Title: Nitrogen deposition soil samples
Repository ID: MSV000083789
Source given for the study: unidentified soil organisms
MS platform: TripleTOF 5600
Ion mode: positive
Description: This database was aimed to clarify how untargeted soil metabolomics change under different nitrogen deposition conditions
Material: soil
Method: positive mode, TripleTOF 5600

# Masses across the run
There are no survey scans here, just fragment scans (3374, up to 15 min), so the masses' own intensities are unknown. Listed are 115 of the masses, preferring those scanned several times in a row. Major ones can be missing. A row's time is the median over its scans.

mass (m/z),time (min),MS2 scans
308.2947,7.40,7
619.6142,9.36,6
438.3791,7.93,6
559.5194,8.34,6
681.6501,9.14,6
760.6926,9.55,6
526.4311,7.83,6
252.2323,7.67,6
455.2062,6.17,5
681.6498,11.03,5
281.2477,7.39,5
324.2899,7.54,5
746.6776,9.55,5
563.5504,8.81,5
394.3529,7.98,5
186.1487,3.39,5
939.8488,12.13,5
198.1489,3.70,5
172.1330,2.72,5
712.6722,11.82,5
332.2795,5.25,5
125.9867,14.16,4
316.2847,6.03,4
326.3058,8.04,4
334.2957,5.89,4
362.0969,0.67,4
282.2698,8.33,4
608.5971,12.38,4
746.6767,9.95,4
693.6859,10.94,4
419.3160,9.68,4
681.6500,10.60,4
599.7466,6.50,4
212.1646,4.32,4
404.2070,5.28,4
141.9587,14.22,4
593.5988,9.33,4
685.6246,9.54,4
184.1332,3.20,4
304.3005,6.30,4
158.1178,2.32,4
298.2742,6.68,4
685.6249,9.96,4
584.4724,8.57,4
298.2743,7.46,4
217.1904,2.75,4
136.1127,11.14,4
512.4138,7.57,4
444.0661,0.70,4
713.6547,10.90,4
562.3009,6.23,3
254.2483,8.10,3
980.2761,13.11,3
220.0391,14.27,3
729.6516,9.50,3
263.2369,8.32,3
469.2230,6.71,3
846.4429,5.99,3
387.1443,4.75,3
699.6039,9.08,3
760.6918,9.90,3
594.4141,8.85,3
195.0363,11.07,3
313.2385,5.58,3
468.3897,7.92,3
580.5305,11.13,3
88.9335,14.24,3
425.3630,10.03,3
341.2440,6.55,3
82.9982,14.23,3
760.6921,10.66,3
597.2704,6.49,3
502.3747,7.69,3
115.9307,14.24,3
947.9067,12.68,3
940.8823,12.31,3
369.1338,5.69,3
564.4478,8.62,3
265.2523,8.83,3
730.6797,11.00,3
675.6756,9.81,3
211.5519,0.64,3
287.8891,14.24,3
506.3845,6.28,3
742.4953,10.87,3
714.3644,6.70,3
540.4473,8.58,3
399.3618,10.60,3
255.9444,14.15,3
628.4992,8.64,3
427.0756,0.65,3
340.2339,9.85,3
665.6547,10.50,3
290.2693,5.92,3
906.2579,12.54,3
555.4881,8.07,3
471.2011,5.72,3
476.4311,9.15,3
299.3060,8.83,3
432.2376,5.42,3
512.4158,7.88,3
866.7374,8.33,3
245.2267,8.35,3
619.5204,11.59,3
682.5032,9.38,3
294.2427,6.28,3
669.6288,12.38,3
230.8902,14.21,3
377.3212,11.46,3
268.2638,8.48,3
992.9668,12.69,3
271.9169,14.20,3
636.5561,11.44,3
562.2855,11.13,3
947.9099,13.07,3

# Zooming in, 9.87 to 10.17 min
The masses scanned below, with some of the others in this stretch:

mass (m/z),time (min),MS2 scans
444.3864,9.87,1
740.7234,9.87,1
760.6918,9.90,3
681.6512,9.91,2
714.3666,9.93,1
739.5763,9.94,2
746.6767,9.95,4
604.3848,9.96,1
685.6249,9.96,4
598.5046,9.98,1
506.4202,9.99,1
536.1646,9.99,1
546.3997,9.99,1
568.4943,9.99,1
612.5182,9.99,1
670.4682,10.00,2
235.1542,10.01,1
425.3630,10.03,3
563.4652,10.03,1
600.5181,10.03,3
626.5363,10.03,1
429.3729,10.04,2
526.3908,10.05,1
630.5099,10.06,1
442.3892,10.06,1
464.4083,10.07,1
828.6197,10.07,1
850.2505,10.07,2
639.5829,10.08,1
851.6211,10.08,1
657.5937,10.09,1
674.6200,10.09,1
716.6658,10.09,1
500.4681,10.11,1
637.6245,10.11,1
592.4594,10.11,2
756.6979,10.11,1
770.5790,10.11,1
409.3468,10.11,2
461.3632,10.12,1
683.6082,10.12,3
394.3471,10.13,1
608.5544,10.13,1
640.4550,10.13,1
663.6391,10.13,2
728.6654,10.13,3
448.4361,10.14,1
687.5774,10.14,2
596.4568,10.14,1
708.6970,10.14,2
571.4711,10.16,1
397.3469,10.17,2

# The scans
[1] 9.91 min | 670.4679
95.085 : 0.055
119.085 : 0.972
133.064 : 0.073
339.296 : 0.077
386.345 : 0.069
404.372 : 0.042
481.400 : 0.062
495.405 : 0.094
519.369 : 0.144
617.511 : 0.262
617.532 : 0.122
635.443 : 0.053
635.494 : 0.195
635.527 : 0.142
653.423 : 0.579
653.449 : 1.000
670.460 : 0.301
Best ion formula, uncertain: C40H64NO7+. A better scan would help confirm this.

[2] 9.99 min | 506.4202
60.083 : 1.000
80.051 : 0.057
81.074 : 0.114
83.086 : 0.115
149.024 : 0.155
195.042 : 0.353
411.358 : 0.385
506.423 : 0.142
Small ions: 83.086 C6H11+, 80.051 C5H6N+.

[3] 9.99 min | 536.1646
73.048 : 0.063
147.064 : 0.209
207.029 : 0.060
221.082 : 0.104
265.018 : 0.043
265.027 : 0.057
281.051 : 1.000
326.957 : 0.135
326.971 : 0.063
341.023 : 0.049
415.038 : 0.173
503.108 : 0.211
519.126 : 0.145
Likely siloxane background ion. Estimated probability 0.95.

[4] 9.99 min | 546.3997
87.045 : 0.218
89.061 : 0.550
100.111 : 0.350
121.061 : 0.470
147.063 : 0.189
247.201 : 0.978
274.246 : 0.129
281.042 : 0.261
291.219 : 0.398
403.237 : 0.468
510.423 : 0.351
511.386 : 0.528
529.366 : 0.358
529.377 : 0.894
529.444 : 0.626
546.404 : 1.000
Mass differences fit NH3 to 529.377, HCl to 510.423. Small ions: 100.111 C6H14N+, 89.061 C4H9O2+, 87.045 C4H7O2+.

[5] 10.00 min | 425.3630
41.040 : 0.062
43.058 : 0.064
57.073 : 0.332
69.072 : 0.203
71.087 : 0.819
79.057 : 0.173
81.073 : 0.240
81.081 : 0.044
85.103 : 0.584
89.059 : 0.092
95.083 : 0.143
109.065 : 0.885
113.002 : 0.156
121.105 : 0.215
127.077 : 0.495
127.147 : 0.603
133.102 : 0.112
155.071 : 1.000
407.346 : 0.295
C26H49O4+; most likely C26H48O4 as [M+H]+. No structure assigned. A better scan would help confirm this. Estimated probability 0.89.
Structure candidates for C26H48O4 [M+H]+, most likely first: DINCH, CC(C)CCCCCCOC(=O)C1CCCCC1C(=O)OCCCCCCC(C)C 0.36; CC(C)CCCCCCCCCCCCCCCOC(=O)C1CCCCC1C(=O)O 0.09; something else 0.55
Fragment ions: 155.071 C8H11O3+; 133.102 C10H13+; 127.147 C9H19+; 109.065 C7H9O+; 85.103 C6H13+; 41.040 C3H5+

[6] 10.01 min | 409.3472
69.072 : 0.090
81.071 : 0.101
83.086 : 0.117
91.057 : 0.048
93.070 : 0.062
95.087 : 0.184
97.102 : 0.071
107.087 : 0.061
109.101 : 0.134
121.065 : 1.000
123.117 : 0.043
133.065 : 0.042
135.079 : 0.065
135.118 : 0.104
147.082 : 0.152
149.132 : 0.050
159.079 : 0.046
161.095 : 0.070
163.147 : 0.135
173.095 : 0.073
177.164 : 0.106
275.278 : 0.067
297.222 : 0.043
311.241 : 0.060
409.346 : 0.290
C29H45O+; most likely C29H44O as [M+H]+. No structure assigned. Estimated probability 0.91. Likely class: Steroids and steroid derivatives.
Structure candidates for C29H44O [M+H]+, most likely first: C=C(C)C(CC)CCC(C)C1CCC2C3CCC4=CC(=O)C=CC4(C)C3CCC12C (in silico) 0.14; something else 0.86
Fragment ions: 409.346 precursor; 297.222 C21H29O+ loss of C8H16; 177.164 C13H21+; 173.095 C12H13O+; 163.147 C12H19+; 161.095 C11H13O+; 159.079 C11H11O+; 149.132 C11H17+; 135.118 C10H15+; 135.079 C9H11O+; 133.065 C9H9O+; 123.117 C9H15+; 121.065 C8H9O+; 109.101 C8H13+; 107.087 C8H11+; 97.102 C7H13+; 95.087 C7H11+; 93.070 C7H9+; 83.086 C6H11+; 81.071 C6H9+

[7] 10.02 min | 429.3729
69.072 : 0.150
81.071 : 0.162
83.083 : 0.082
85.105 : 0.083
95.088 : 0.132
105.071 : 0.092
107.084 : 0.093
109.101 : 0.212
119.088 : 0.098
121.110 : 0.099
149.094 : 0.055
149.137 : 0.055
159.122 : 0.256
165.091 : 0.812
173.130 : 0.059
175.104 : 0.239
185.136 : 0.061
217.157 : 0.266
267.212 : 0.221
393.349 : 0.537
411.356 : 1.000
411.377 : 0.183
Best ion formula, uncertain: C29H49O2+.

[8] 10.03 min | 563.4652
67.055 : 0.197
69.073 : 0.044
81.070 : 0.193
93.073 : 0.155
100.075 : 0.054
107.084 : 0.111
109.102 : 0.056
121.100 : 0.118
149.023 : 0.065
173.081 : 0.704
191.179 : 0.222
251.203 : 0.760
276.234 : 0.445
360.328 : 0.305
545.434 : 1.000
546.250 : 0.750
Small ions: 109.102 C8H13+, 81.070 C6H9+, 67.055 C5H7+.

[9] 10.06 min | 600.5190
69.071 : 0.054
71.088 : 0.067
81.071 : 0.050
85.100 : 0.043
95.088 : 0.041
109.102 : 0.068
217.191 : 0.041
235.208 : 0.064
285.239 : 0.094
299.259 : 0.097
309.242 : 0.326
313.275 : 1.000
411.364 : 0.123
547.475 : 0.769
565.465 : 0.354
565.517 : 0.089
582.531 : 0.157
Best ion formula, uncertain: C35H70NO6+. Estimated probability 0.51.
Fragment ions: 547.475 C35H63O4+ loss of 2 H2O + NH3; 313.275 C19H37O3+; 309.242 C19H33O3+; 299.259 C18H35O3+; 235.208 C16H27O+; 109.102 C8H13+; 85.100 C6H13+; 81.071 C6H9+; 69.071 C5H9+

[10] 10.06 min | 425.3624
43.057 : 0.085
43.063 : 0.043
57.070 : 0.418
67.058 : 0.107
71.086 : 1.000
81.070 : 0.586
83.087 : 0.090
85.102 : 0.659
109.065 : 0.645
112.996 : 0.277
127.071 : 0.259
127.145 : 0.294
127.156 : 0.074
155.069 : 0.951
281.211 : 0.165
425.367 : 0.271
Neutral formula C26H48O4 ([M+H]+); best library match DINCH, SMILES C(CCCCCOC(=O)C1CCCCC1C(=O)OCCCCCCC(C)C)C(C)C. Regioisomers cannot be ruled out by MS2.
Fragment ions: 425.367 precursor; 281.211 C17H29O3+ from *C(=O)C1CCCCC1C(=O)OCCCCCCC(C)C; 155.069 C8H11O3+; 109.065 C7H9O+; 85.102 C6H13+ from *CCCC(C)C; 81.070 C6H9+; 71.086 C5H11+ from *CCC(C)C; 57.070 C4H9+ from *CC(C)C

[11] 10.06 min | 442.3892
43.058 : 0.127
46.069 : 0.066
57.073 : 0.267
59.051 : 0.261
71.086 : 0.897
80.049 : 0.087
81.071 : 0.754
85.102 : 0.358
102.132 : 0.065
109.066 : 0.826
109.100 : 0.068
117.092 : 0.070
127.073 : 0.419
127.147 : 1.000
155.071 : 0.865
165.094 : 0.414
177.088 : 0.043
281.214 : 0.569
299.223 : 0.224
Appears at about the same time as scan 10, and together they fit one molecule, C26H48O4, as [M+H]+ there and [M+NH4]+ here. [M+NH4]+ of C26H48O4; best candidate, uncertain: DINCH, CC(C)CCCCCCOC(=O)C1CCCCC1C(=O)OCCCCCCC(C)C. Estimated probability 0.64. Likely class: Fatty Acyls.
Structure candidates for C26H48O4 [M+NH4]+, most likely first: DINCH, CC(C)CCCCCCOC(=O)C1CCCCC1C(=O)OCCCCCCC(C)C 0.64; bis(3,5,5-trimethylhexyl) cyclohexane-1,2-dicarboxylate, CC(CCOC(=O)C1CCCCC1C(=O)OCCC(C)CC(C)(C)C)CC(C)(C)C 0.10; dinonyl cyclohexane-1,2-dicarboxylate, CCCCCCCCCOC(=O)C1CCCCC1C(=O)OCCCCCCCCC 0.05; bis(2,6-dimethylheptyl) cyclohexane-1,2-dicarboxylate, CC(C)CCCC(C)COC(=O)C1CCCCC1C(=O)OCC(C)CCCC(C)C 0.04; bis(4-methyloctyl) (1R,2S)-cyclohexane-1,2-dicarboxylate, CCCCC(C)CCCOC(=O)C1CCCCC1C(=O)OCCCC(C)CCCC 0.04; something else 0.13
Fragment ions: 299.223 C17H31O4+ loss of C9H21N; 155.071 C8H11O3+; 127.147 C9H19+; 117.092 C6H13O2+; 109.100 C8H13+; 109.066 C7H9O+; 85.102 C6H13+; 81.071 C6H9+; 71.086 C5H11+; 59.051 C3H7O+

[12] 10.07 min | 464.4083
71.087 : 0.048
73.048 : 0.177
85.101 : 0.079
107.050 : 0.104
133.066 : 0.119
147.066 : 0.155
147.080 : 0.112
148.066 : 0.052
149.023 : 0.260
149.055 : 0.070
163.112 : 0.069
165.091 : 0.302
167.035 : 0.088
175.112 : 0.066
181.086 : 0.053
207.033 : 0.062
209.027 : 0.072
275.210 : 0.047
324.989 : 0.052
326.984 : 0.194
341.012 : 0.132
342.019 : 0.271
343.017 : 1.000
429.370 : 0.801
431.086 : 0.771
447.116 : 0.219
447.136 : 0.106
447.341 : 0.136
Best ion formula, uncertain: C29H54NO3+. Some main peaks are unassigned, so the spectrum may be mixed.

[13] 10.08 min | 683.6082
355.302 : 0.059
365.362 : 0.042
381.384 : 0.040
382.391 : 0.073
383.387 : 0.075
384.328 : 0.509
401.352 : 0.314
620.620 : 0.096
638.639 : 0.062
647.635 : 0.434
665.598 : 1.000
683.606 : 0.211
Best ion formula, uncertain: C44H79N2O3+. This ion alone may not settle the call. Estimated probability 0.56.
Fragment ions: 683.606 precursor; 665.598 C44H77N2O2+ loss of H2O; 401.352 C26H45N2O+; 384.328 C26H42NO+; 383.387 C25H51O2+; 381.384 C24H49N2O+; 355.302 C25H39O+

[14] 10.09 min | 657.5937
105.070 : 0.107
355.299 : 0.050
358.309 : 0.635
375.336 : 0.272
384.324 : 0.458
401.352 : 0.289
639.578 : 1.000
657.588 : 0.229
C42H77N2O3+; most likely C42H76N2O3 as [M+H]+. No structure assigned. Estimated probability 0.85. Likely class: Fatty Acyls.
Fragment ions: 657.588 precursor; 639.578 C42H75N2O2+ loss of H2O; 401.352 C26H45N2O+; 384.324 C26H42NO+; 375.336 C24H43N2O+; 358.309 C24H40NO+; 105.070 C8H9+

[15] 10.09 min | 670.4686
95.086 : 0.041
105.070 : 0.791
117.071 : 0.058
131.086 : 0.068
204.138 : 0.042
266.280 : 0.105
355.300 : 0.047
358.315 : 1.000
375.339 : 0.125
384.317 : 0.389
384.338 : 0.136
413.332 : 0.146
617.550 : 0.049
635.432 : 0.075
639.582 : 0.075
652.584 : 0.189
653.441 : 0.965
Best ion formula, uncertain: C40H64NO7+. A better scan would help confirm this. Estimated probability 0.76.
Structure candidates for C40H60O7 [M+NH4]+, most likely first: CCCCCCCCCCCCCCCCCC(=O)OCC(O)C1OC(c2ccc(C)cc2)OC2COC(c3ccc(C)cc3)OC21 0.27; something else 0.73
Fragment ions: 653.441 C40H61O7+ loss of NH3; 635.432 C40H59O6+ loss of H2O + NH3; 355.300 C25H39O+; 204.138 C13H18NO+; 131.086 C10H11+; 117.071 C9H9+; 105.070 C8H9+; 95.086 C7H11+

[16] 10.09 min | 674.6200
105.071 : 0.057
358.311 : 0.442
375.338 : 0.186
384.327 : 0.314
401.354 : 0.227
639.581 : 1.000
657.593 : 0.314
Appears at about the same time as scan 14, and together they fit one molecule, C42H76N2O3, as [M+H]+ there and [M+NH4]+ here. The ion is then C42H80N3O3+.
Fragment ions: 657.593 C42H77N2O3+ loss of NH3; 639.581 C42H75N2O2+ loss of H2O + NH3; 401.354 C26H45N2O+; 375.338 C24H43N2O+; 358.311 C24H40NO+; 105.071 C8H9+

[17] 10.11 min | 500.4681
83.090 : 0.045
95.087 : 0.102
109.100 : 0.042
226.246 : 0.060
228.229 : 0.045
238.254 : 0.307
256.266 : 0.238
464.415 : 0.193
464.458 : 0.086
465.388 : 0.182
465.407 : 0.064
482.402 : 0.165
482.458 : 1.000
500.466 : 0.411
Tentatively the lipid Cer 30:0;O3 (C30H61NO4, [M+H]+). Estimated probability 0.52.
Fragment ions: 500.466 precursor; 482.458 C30H60NO3+ loss of H2O; 256.266 C16H34NO+; 238.254 C16H32N+; 109.100 C8H13+; 95.087 C7H11+

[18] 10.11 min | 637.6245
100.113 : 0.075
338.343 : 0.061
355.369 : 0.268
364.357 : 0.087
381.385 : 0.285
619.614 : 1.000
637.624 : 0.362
C40H81N2O3+; most likely C40H80N2O3 as [M+H]+. No structure assigned. Estimated probability 0.99. Likely class: Fatty Acyls.
Structure candidates for C40H80N2O3 [M+H]+, most likely first: CCCCCCCCCCCCCCCC(=O)NCCCCCCNC(=O)CCCCCCCCCCC(O)CCCCCC (in silico) 0.06; CCCCCCCCCCCCCCCC(=O)NCCCCCCNC(=O)CC(O)CCCCCCCCCCCCCCC (in silico) 0.04; something else 0.90
Fragment ions: 637.624 precursor; 619.614 C40H79N2O2+ loss of H2O; 381.385 C24H49N2O+; 364.357 C24H46NO+; 355.369 C22H47N2O+; 338.343 C22H44NO+; 100.113 C6H14N+

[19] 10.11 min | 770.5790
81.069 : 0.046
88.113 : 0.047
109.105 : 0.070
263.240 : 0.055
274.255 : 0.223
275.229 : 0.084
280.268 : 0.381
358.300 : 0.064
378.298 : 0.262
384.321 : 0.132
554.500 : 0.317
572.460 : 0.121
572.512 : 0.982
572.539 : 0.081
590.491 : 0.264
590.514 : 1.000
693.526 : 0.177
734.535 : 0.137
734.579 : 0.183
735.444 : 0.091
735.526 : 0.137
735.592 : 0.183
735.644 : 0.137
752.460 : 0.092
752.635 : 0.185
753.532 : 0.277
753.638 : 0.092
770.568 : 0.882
Tentatively the lipid HexCer 37:3;O4 (C43H79NO10, [M+H]+). Estimated probability 0.58.
Fragment ions: 693.526 C41H73O8+ loss of C2H7NO2; 590.514 C37H68NO4+ loss of C6H12O6; 590.491 C40H64NO2+; 572.539 C38H70NO2+ loss of C5H10O8; 378.298 C23H40NO3+; 274.255 C19H32N+; 88.113 C5H14N+; 81.069 C6H9+

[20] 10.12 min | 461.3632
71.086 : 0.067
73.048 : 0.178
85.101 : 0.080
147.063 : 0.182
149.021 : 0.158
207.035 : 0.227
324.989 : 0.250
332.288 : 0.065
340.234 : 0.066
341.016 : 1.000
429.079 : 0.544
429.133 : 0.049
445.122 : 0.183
Likely siloxane background ion. Estimated probability 0.95.

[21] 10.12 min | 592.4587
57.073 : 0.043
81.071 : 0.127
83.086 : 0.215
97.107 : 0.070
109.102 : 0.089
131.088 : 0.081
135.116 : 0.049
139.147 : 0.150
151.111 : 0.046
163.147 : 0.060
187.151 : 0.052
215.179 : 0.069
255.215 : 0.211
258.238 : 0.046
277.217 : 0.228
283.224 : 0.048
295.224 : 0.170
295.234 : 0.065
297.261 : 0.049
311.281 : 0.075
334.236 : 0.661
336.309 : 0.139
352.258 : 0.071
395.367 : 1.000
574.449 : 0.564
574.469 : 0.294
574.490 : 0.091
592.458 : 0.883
Best ion formula, uncertain: C35H62NO6+. Estimated probability 0.82. Likely class: Steroids and steroid derivatives.
Fragment ions: 592.458 precursor; 574.449 C35H60NO5+ loss of H2O; 395.367 C29H47+ loss of C6H15NO6; 334.236 C20H32NO3+; 277.217 C18H29O2+; 215.179 C16H23+; 163.147 C12H19+; 151.111 C10H15O+; 139.147 C10H19+; 135.116 C10H15+; 109.102 C8H13+; 83.086 C6H11+; 81.071 C6H9+

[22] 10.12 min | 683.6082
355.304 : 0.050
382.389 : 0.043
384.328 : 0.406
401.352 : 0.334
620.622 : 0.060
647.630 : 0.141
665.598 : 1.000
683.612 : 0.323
Best ion formula, uncertain: C44H79N2O3+. This ion alone may not settle the call. Estimated probability 0.53.
Fragment ions: 683.612 precursor; 665.598 C44H77N2O2+ loss of H2O; 401.352 C26H45N2O+; 384.328 C26H42NO+

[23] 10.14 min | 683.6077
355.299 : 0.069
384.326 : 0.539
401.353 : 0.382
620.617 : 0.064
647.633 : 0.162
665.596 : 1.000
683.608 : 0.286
Mass differences fit H2O to 665.596, HCl to 647.633.

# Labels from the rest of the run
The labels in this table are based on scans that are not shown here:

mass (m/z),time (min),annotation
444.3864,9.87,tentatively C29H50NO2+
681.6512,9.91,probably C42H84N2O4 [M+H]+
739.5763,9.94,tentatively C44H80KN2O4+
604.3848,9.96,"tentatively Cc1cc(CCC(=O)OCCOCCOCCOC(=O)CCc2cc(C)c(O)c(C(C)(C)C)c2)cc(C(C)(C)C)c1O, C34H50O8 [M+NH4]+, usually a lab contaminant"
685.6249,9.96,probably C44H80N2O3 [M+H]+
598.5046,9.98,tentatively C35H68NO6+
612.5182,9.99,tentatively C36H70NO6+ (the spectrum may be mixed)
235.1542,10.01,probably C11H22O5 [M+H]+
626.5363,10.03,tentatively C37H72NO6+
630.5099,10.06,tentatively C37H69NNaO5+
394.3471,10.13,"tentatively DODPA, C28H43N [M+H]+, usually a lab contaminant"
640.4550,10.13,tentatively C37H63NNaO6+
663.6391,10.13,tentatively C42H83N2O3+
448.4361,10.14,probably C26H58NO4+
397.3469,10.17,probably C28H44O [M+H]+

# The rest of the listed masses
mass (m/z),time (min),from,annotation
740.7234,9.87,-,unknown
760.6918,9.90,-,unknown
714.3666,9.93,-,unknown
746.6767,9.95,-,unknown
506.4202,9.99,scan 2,unknown
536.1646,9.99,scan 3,probably a siloxane background ion
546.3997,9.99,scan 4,unknown
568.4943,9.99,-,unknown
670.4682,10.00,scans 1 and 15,tentatively C40H64NO7+
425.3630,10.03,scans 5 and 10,"putatively DINCH, C26H48O4 [M+H]+, usually a lab contaminant"
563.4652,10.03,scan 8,unknown
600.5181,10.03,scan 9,tentatively C35H70NO6+
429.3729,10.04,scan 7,tentatively C29H49O2+
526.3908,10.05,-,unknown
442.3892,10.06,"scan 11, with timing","probably [M+NH4]+ of the molecule that gives 425.3630 (putatively DINCH), usually a lab contaminant"
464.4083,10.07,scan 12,tentatively C29H54NO3+ (the spectrum may be mixed)
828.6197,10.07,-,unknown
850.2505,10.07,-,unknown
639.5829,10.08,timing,probably [M+H-H2O]+ of the molecule that gives 657.5937 (C42H76N2O3)
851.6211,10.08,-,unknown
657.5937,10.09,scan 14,probably C42H76N2O3 [M+H]+
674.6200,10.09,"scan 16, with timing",probably [M+NH4]+ of the molecule that gives 657.5937 (C42H76N2O3)
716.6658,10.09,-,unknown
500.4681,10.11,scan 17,"tentatively Cer 30:0;O3, C30H61NO4 [M+H]+"
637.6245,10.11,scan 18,probably C40H80N2O3 [M+H]+
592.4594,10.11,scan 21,tentatively C35H62NO6+
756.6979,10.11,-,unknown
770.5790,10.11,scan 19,"tentatively HexCer 37:3;O4, C43H79NO10 [M+H]+"
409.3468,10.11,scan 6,probably C29H44O [M+H]+
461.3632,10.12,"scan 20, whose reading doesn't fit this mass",unknown
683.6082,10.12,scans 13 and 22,tentatively C44H79N2O3+
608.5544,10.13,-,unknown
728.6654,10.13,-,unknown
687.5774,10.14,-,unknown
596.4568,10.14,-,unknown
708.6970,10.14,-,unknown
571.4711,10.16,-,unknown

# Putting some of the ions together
- At 10.03 min, 2 masses probably come from one molecule, putatively DINCH (C26H48O4), usually a lab contaminant: 425.3630 [M+H]+ and 442.3892 [M+NH4]+.
- At 10.09 min, 3 masses probably come from one molecule, C42H76N2O3: 657.5937 [M+H]+, 674.6200 [M+NH4]+ and 639.5829 [M+H-H2O]+.